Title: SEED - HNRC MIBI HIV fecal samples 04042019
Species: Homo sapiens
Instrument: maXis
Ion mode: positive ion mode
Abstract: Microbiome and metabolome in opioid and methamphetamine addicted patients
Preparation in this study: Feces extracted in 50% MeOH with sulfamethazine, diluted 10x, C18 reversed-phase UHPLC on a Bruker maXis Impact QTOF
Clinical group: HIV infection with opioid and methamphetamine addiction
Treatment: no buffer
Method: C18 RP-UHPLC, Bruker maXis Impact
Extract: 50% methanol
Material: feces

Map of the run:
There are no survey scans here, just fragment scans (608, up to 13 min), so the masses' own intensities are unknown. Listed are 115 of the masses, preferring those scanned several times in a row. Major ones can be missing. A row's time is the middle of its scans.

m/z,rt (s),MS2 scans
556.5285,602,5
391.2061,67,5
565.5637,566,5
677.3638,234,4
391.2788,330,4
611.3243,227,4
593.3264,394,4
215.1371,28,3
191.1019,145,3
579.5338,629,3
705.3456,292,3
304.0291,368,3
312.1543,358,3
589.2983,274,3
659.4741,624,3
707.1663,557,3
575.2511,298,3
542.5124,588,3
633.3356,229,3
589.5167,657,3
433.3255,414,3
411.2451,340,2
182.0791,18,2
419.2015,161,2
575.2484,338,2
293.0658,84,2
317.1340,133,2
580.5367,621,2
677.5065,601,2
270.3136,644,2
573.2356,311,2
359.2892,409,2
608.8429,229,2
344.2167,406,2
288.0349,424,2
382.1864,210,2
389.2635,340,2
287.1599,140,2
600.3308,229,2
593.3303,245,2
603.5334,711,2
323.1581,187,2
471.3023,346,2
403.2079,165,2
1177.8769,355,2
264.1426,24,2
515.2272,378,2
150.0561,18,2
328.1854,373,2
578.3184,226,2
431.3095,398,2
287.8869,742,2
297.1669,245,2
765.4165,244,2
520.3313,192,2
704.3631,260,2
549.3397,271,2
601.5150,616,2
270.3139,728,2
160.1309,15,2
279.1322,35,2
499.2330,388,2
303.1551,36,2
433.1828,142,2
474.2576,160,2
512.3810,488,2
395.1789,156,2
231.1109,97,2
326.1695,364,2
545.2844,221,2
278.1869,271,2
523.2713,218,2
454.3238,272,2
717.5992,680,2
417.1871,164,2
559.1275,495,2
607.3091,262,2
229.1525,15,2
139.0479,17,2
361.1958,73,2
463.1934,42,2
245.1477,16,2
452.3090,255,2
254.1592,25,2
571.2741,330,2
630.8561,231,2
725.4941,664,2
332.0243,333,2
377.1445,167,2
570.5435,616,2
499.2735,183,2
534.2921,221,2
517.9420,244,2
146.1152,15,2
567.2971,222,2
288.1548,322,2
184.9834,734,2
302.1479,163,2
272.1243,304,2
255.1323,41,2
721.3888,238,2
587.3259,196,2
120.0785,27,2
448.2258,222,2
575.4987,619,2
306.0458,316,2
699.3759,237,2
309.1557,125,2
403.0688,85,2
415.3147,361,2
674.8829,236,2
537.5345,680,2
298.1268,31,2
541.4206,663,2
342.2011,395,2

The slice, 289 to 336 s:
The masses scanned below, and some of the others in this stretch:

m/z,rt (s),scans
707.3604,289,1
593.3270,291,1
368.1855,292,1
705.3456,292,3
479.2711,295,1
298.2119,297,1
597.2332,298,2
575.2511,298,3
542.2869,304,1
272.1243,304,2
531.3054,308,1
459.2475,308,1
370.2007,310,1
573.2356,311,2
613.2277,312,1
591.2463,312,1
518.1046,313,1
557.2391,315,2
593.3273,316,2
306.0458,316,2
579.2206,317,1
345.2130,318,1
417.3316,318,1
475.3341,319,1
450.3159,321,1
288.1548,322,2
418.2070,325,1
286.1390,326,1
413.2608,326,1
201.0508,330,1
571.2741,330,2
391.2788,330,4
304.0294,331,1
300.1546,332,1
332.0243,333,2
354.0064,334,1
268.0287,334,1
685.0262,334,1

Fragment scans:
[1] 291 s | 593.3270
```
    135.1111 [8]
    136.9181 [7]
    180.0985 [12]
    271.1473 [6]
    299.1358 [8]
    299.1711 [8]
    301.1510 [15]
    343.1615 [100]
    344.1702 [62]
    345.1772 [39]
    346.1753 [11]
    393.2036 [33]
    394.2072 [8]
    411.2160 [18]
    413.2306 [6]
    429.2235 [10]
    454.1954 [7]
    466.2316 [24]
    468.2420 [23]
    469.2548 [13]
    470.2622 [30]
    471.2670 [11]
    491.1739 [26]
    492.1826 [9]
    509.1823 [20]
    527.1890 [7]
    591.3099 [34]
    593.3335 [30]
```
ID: Ion C33H45N4O6+, likely [M+H]+ of C33H44N4O6; structure open. Estimated probability 0.80.
Possible structures for C33H44N4O6 [M+H]+ (probability):
  CCC1=C(C)C(=O)NC1CC1=NC(=Cc2[nH]c(CC3NC(=O)C(CC)C3C)c(C)c2CCC(=O)O)C(CCC(=O)O)=C1C (in silico) 0.12
  CCC=C(C)C(Cc1[nH]c(C=C2N=C(CC3NC(=O)C(C)=C3CC)C(C)=C2CCC(=O)O)c(CCC(=O)O)c1C)NC=O 0.04
  something else 0.84
Peaks:
  180.0985 C5H14N3O4+
  271.1473 C21H19+
  299.1358 C12H19N4O5+
  299.1711 C13H23N4O4+
  301.1510 C12H21N4O5+
  343.1615 C14H23N4O6+
  345.1772 C14H25N4O6+
  411.2160 C25H31O5+
  454.1954 C24H28N3O6+
  466.2316 C26H32N3O5+
  469.2548 C28H37O6+
  470.2622 C26H36N3O5+
  593.3335 precursor

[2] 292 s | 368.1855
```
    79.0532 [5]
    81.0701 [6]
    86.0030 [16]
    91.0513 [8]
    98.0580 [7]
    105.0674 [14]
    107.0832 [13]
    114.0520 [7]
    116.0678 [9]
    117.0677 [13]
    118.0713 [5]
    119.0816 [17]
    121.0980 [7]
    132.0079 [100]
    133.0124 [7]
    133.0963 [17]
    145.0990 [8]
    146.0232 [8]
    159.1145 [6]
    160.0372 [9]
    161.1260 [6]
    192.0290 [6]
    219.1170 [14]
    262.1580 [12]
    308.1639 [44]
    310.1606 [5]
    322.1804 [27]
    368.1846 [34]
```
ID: Ion C19H30NO4S+, likely [M+H]+ of C19H29NO4S; structure open. This scan alone may not settle the call. Estimated probability 0.85.
Peaks:
  79.0532 C6H7+
  81.0701 C6H9+
  192.0290 C9H6NO4+
  219.1170 C17H15+
  262.1580 C19H20N+
  322.1804 C18H28NO2S+ (loss of CH2O2)
  368.1846 precursor

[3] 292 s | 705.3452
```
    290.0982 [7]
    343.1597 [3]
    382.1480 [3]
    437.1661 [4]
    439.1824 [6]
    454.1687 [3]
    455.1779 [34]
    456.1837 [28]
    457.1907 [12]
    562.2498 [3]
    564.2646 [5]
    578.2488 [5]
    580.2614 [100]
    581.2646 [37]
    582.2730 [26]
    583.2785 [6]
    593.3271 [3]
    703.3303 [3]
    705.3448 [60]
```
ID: Formula candidates: C38H49N4O9+ 0.12.

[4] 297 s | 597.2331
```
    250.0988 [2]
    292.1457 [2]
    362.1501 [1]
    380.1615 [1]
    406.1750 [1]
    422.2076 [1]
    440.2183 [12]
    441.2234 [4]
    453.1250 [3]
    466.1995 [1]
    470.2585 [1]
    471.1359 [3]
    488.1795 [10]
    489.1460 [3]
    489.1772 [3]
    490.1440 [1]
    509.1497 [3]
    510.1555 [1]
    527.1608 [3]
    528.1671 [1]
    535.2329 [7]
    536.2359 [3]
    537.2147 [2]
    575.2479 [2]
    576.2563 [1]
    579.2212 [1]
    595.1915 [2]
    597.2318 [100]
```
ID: [M+Na]+ of C33H35FN2O6, probably para-Hydroxyatorvastatin, CC(C)c1c(C(=O)Nc2ccc(O)cc2)c(-c2ccccc2)c(-c2ccc(F)cc2)n1CCC(O)CC(O)CC(=O)O. This ion alone may not settle the call. Estimated probability 0.78.
Peaks:
  250.0988 C15H14FNNa+
  292.1457 C18H20FNNa+
  509.1497 C28H23FN2NaO5+ (loss of C5H12O)
  527.1608 C28H25FN2NaO6+ (loss of C5H10)
  537.2147 C31H31FN2NaO4+ (loss of C2H4O2)
  579.2212 C33H33FN2NaO5+ (loss of H2O)
  597.2318 precursor

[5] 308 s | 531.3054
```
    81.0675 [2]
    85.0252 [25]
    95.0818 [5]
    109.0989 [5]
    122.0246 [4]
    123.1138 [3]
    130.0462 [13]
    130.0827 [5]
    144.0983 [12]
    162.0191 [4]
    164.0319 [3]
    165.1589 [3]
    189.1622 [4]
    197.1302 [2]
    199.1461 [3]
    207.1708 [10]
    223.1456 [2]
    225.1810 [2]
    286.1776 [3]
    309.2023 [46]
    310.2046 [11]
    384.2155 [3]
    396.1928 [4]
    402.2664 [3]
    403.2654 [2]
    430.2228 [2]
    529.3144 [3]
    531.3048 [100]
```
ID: Tentative composition C26H47N2O7S+. This ion alone may not settle the call.

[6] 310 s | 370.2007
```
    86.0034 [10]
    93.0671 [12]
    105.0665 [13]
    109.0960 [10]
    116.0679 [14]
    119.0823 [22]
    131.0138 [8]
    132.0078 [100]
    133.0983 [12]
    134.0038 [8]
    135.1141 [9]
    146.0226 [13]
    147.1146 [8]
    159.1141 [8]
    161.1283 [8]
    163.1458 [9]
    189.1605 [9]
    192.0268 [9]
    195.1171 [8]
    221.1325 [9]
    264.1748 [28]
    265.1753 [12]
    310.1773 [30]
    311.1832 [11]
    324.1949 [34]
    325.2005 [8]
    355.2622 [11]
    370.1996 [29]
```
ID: Tentative composition C19H32NO4S+. This scan alone may not settle the call.

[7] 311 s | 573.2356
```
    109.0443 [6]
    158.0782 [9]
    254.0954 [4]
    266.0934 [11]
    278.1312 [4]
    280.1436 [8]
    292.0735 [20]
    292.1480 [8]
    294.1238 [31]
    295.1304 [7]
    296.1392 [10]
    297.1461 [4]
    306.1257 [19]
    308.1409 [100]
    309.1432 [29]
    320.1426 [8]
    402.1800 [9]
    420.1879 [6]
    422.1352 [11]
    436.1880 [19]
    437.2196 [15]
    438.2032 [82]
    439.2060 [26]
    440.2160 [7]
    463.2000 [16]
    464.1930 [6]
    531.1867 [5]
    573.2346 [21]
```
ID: Ion C33H34FN2O6+, likely [M+H]+ of C33H33FN2O6; structure open. Estimated probability 0.71.
Peaks:
  109.0443 C7H6F+
  292.1480 C20H19FN+
  422.1352 C27H20NO4+
  573.2346 precursor

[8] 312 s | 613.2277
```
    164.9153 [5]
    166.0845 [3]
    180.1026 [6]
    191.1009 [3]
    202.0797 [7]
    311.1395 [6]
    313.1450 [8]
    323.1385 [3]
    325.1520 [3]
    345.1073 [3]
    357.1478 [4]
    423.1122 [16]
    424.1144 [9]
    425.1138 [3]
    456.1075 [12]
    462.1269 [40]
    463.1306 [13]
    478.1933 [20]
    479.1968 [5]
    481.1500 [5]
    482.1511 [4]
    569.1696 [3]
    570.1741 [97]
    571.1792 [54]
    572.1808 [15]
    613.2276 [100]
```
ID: Ion C33H35FN2NaO7+, likely [M+Na]+ of C33H35FN2O7; structure open. This ion alone may not settle the call. Estimated probability 0.80.

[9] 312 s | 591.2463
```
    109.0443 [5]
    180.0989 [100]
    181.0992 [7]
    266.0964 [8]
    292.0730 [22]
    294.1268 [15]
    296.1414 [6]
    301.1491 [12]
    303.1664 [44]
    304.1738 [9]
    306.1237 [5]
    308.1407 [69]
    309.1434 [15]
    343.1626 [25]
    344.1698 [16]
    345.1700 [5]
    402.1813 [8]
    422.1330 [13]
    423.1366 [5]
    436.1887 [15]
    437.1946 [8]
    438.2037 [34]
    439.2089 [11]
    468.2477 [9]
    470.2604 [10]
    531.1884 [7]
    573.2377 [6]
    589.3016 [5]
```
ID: Comes out with scan 8, and the two masses fit one molecule, C33H35FN2O7, as [M+Na]+ there and [M+H]+ here. That would make the ion C33H36FN2O7+.
Peaks:
  109.0443 C7H6F+
  181.0992 C6H14FN2O3+
  304.1738 C14H26NO6+
  344.1698 C16H26NO7+
  531.1884 C30H28FN2O6+ (loss of C3H8O)
  573.2377 C33H34FN2O6+ (loss of H2O)

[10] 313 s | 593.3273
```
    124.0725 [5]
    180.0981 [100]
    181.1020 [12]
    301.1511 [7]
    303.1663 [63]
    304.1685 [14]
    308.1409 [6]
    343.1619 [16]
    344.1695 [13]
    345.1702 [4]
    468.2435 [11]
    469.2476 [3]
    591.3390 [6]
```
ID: [M+H]+ of C33H44N4O6; best candidate, uncertain: Urobilinogen, CCC1=C(C)C(Cc2[nH]c(Cc3[nH]c(CC4NC(=O)C(C)=C4CC)c(C)c3CCC(=O)O)c(CCC(=O)O)c2C)NC1=O. Estimated probability 0.63.
Possible structures for C33H44N4O6 [M+H]+ (probability):
  Urobilinogen, CCC1=C(C)C(Cc2[nH]c(Cc3[nH]c(CC4NC(=O)C(C)=C4CC)c(C)c3CCC(=O)O)c(CCC(=O)O)c2C)NC1=O 0.63
  CCC1=C(C)C(Cc2[nH]c(Cc3[nH]c(CC4NC(=O)C(CC)=C4C)c(C)c3CCC(=O)O)c(CCC(=O)O)c2C)NC1=O 0.06
  something else 0.31
Peaks:
  180.0981 C5H14N3O4+
  301.1511 C12H21N4O5+
  303.1663 C12H23N4O5+

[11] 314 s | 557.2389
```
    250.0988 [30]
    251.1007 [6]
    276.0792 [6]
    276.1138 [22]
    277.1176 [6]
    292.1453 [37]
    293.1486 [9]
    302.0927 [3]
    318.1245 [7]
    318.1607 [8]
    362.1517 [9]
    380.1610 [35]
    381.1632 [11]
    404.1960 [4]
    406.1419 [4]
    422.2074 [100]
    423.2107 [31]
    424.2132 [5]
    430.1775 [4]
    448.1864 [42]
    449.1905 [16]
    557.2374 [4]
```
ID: Ion C33H34FN2O5+, likely [M+H]+ of C33H33FN2O5; structure open. Estimated probability 0.99.
Possible structures for C33H33FN2O5 [M+H]+ (probability):
  P-Hydroxyatorvastatin lactone, CC(C)c1c(C(=O)Nc2ccc(O)cc2)c(-c2ccccc2)c(-c2ccc(F)cc2)n1CCC1CC(O)CC(=O)O1 0.14
  O-Hydroxyatorvastatin lactone, CC(C)c1c(C(=O)Nc2ccccc2O)c(-c2ccccc2)c(-c2ccc(F)cc2)n1CCC1CC(O)CC(=O)O1 0.09
  CC(C)c1c(C(=O)Nc2ccc(O)cc2)c(-c2ccccc2)c(-c2ccc(F)cc2)n1CCC(O)CC=CC(=O)O (in silico) 0.06
  something else 0.71
Peaks:
  448.1864 C30H26NO3+
  557.2374 precursor

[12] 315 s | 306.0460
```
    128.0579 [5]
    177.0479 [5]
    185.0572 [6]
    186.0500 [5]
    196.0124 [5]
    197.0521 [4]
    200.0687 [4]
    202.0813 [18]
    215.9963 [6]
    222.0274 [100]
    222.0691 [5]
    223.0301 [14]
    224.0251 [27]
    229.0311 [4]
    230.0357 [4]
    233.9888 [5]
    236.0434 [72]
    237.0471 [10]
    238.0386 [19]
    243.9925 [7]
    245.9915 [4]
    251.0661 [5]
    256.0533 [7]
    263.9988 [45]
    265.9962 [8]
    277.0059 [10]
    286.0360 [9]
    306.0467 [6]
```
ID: Ion C11H11ClF6N+, likely [M+H]+ of C11H10ClF6N; structure open. Estimated probability 0.75.
Peaks:
  196.0124 C7H6ClF3N+
  222.0274 C9H8ClF3N+ (loss of C2H3F3)
  222.0691 C7H10F6N+ (loss of C4HCl)
  224.0251 C6H8ClF5N+ (loss of C5H3F)
  230.0357 C8H9ClF4N+ (loss of C3H2F2)
  236.0434 C10H10ClF3N+ (loss of CHF3)
  243.9925 C8H4ClF5N+ (loss of C3H7F)
  256.0533 C10H8F6N+ (loss of CH3Cl)
  263.9988 C8H5ClF6N+ (loss of C3H6)
  306.0467 precursor

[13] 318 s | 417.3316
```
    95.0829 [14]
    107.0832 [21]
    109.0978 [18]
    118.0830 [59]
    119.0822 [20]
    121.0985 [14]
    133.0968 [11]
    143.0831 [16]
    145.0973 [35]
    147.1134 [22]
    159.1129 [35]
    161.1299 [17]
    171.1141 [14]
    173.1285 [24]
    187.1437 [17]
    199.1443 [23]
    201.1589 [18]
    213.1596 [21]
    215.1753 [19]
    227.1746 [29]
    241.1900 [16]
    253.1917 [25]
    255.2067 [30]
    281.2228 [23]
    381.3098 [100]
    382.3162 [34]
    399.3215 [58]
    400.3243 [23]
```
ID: The ion is C27H45O3+. Much of the strong signal is not assigned to this ion.

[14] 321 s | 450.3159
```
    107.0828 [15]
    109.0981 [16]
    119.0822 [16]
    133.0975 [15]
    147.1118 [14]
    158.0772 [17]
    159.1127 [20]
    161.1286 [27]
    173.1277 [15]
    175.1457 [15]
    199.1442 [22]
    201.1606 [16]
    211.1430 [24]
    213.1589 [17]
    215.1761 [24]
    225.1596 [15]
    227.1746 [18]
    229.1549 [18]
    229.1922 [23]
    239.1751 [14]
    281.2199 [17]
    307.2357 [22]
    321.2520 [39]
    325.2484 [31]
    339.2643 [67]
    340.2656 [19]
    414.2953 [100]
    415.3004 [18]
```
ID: The ion is C26H44NO5+. Much of the strong signal is not assigned to this ion.

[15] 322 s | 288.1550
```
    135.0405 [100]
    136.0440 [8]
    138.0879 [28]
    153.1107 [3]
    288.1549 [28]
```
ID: Tentative composition C17H22NO3+. This scan alone may not settle the call. Much of the strong signal is not assigned to this ion.

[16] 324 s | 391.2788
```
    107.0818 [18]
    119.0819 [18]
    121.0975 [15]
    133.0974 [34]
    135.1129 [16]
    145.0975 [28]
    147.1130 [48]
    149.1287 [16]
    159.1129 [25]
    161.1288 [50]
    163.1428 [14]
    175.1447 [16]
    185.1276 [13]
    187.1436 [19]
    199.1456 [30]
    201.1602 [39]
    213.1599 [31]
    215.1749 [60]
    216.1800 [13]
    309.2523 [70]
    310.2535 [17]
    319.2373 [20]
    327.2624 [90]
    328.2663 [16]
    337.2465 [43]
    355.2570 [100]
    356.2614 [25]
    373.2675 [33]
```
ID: Tentative composition C24H39O4+. This scan alone may not settle the call. Much of the strong signal is not assigned to this ion.

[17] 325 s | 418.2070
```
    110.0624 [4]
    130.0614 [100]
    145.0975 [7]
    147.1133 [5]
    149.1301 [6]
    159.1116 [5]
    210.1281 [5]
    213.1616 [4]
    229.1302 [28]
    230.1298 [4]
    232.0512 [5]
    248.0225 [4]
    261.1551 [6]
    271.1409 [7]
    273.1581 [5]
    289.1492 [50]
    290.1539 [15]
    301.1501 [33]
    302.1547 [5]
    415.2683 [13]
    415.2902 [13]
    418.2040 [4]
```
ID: Tentative composition C25H28N3O3+. This scan alone may not settle the call. Much of the strong signal is not assigned to this ion.

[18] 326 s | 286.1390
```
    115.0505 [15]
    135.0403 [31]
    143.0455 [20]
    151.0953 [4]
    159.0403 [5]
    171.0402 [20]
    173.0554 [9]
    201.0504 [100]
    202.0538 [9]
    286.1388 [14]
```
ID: Tentative composition C17H20NO3+. This scan alone may not settle the call. Much of the strong signal is not assigned to this ion.

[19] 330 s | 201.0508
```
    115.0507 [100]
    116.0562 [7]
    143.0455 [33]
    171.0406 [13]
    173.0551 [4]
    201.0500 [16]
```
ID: Precursor loses CH2O to 171.0406, C3H2O3 to 115.0507.

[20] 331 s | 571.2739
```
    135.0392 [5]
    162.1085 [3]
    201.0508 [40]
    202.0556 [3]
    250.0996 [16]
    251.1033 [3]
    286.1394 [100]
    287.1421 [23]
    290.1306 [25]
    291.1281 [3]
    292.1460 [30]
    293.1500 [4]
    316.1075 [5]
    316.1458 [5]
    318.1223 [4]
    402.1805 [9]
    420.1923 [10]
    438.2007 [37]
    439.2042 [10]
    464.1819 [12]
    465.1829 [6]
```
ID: The ion is C34H39N2O6+. This scan alone may not settle the call. Estimated probability 0.97.
Peaks:
  135.0392 C3H7N2O4+
  201.0508 C7H9N2O5+

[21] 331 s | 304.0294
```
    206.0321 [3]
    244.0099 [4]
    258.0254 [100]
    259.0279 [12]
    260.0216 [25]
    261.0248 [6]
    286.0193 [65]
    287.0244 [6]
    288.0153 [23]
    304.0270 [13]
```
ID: Precursor loses H2O to 286.0193, CH2O2 to 258.0254.

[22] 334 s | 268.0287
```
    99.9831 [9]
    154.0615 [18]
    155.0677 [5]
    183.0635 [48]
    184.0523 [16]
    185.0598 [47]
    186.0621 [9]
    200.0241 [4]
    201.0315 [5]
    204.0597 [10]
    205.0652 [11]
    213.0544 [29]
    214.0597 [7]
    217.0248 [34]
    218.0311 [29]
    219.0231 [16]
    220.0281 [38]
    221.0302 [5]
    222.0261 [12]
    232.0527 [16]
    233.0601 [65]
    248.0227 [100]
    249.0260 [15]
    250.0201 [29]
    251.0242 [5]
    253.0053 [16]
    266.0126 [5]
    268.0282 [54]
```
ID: Precursor loses H2O to 250.0201, HF to 248.0227, HCl to 232.0527, CH4S to 220.0281.

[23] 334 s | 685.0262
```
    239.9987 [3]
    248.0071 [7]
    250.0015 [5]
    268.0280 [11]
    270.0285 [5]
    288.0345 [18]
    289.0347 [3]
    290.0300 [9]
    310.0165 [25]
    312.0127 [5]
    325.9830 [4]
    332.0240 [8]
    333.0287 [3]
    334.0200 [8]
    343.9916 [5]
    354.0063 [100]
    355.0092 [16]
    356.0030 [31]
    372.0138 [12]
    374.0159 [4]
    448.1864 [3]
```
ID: Ion C28H18Cl2F6N2NaO6+, likely [2M+Na]+ of C14H9ClF3NO3; structure open. This ion alone may not settle the call. Estimated probability 0.89.

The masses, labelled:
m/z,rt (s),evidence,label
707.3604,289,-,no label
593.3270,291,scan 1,probably C33H44N4O6 [M+H]+
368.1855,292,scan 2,probably C19H29NO4S [M+H]+
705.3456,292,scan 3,no label
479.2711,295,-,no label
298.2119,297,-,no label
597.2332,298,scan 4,"likely para-Hydroxyatorvastatin, C33H35FN2O6 [M+Na]+"
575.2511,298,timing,probably [M+H]+ of the molecule that gives 597.2332 (likely para-Hydroxyatorvastatin)
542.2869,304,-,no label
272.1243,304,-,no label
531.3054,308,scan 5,tentatively C26H47N2O7S+
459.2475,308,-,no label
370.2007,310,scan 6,tentatively C19H32NO4S+
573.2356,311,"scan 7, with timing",probably [M+H-H2O]+ of the molecule that gives 591.2463 (C33H35FN2O7)
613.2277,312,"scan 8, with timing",probably [M+Na]+ of the molecule that gives 591.2463 (C33H35FN2O7)
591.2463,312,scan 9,probably C33H35FN2O7 [M+H]+
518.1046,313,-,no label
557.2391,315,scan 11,probably C33H33FN2O5 [M+H]+
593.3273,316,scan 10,"tentatively Urobilinogen, C33H44N4O6 [M+H]+"
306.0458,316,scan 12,probably C11H10ClF6N [M+H]+
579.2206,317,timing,probably [M+Na]+ of the molecule that gives 557.2391 (C33H33FN2O5)
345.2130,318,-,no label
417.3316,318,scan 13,probably C27H45O3+ (the spectrum may be mixed)
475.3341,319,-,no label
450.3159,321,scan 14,probably C26H44NO5+ (the spectrum may be mixed)
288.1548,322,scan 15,tentatively C17H22NO3+ (the spectrum may be mixed)
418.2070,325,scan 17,tentatively C25H28N3O3+ (the spectrum may be mixed)
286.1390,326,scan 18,tentatively C17H20NO3+ (the spectrum may be mixed)
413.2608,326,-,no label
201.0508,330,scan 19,no label
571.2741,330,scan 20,probably C34H39N2O6+
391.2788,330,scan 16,tentatively C24H39O4+ (the spectrum may be mixed)
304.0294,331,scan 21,no label
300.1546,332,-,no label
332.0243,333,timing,probably [M+H]+ of the molecule that gives 685.0262 (C14H9ClF3NO3)
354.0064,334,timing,probably [M+Na]+ of the molecule that gives 685.0262 (C14H9ClF3NO3)
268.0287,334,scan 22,no label
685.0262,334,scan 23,probably C14H9ClF3NO3 [2M+Na]+

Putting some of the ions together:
- At 298 s, 2 masses probably come from one molecule, likely para-Hydroxyatorvastatin (C33H35FN2O6): 597.2332 [M+Na]+ and 575.2511 [M+H]+.
- At 312 s, 3 masses probably come from one molecule, C33H35FN2O7: 591.2463 [M+H]+, 613.2277 [M+Na]+ and 573.2356 [M+H-H2O]+.
- At 315 s, 2 masses probably come from one molecule, C33H33FN2O5: 557.2391 [M+H]+ and 579.2206 [M+Na]+.
- At 334 s, 3 masses probably come from one molecule, C14H9ClF3NO3: 685.0262 [2M+Na]+, 332.0243 [M+H]+ and 354.0064 [M+Na]+.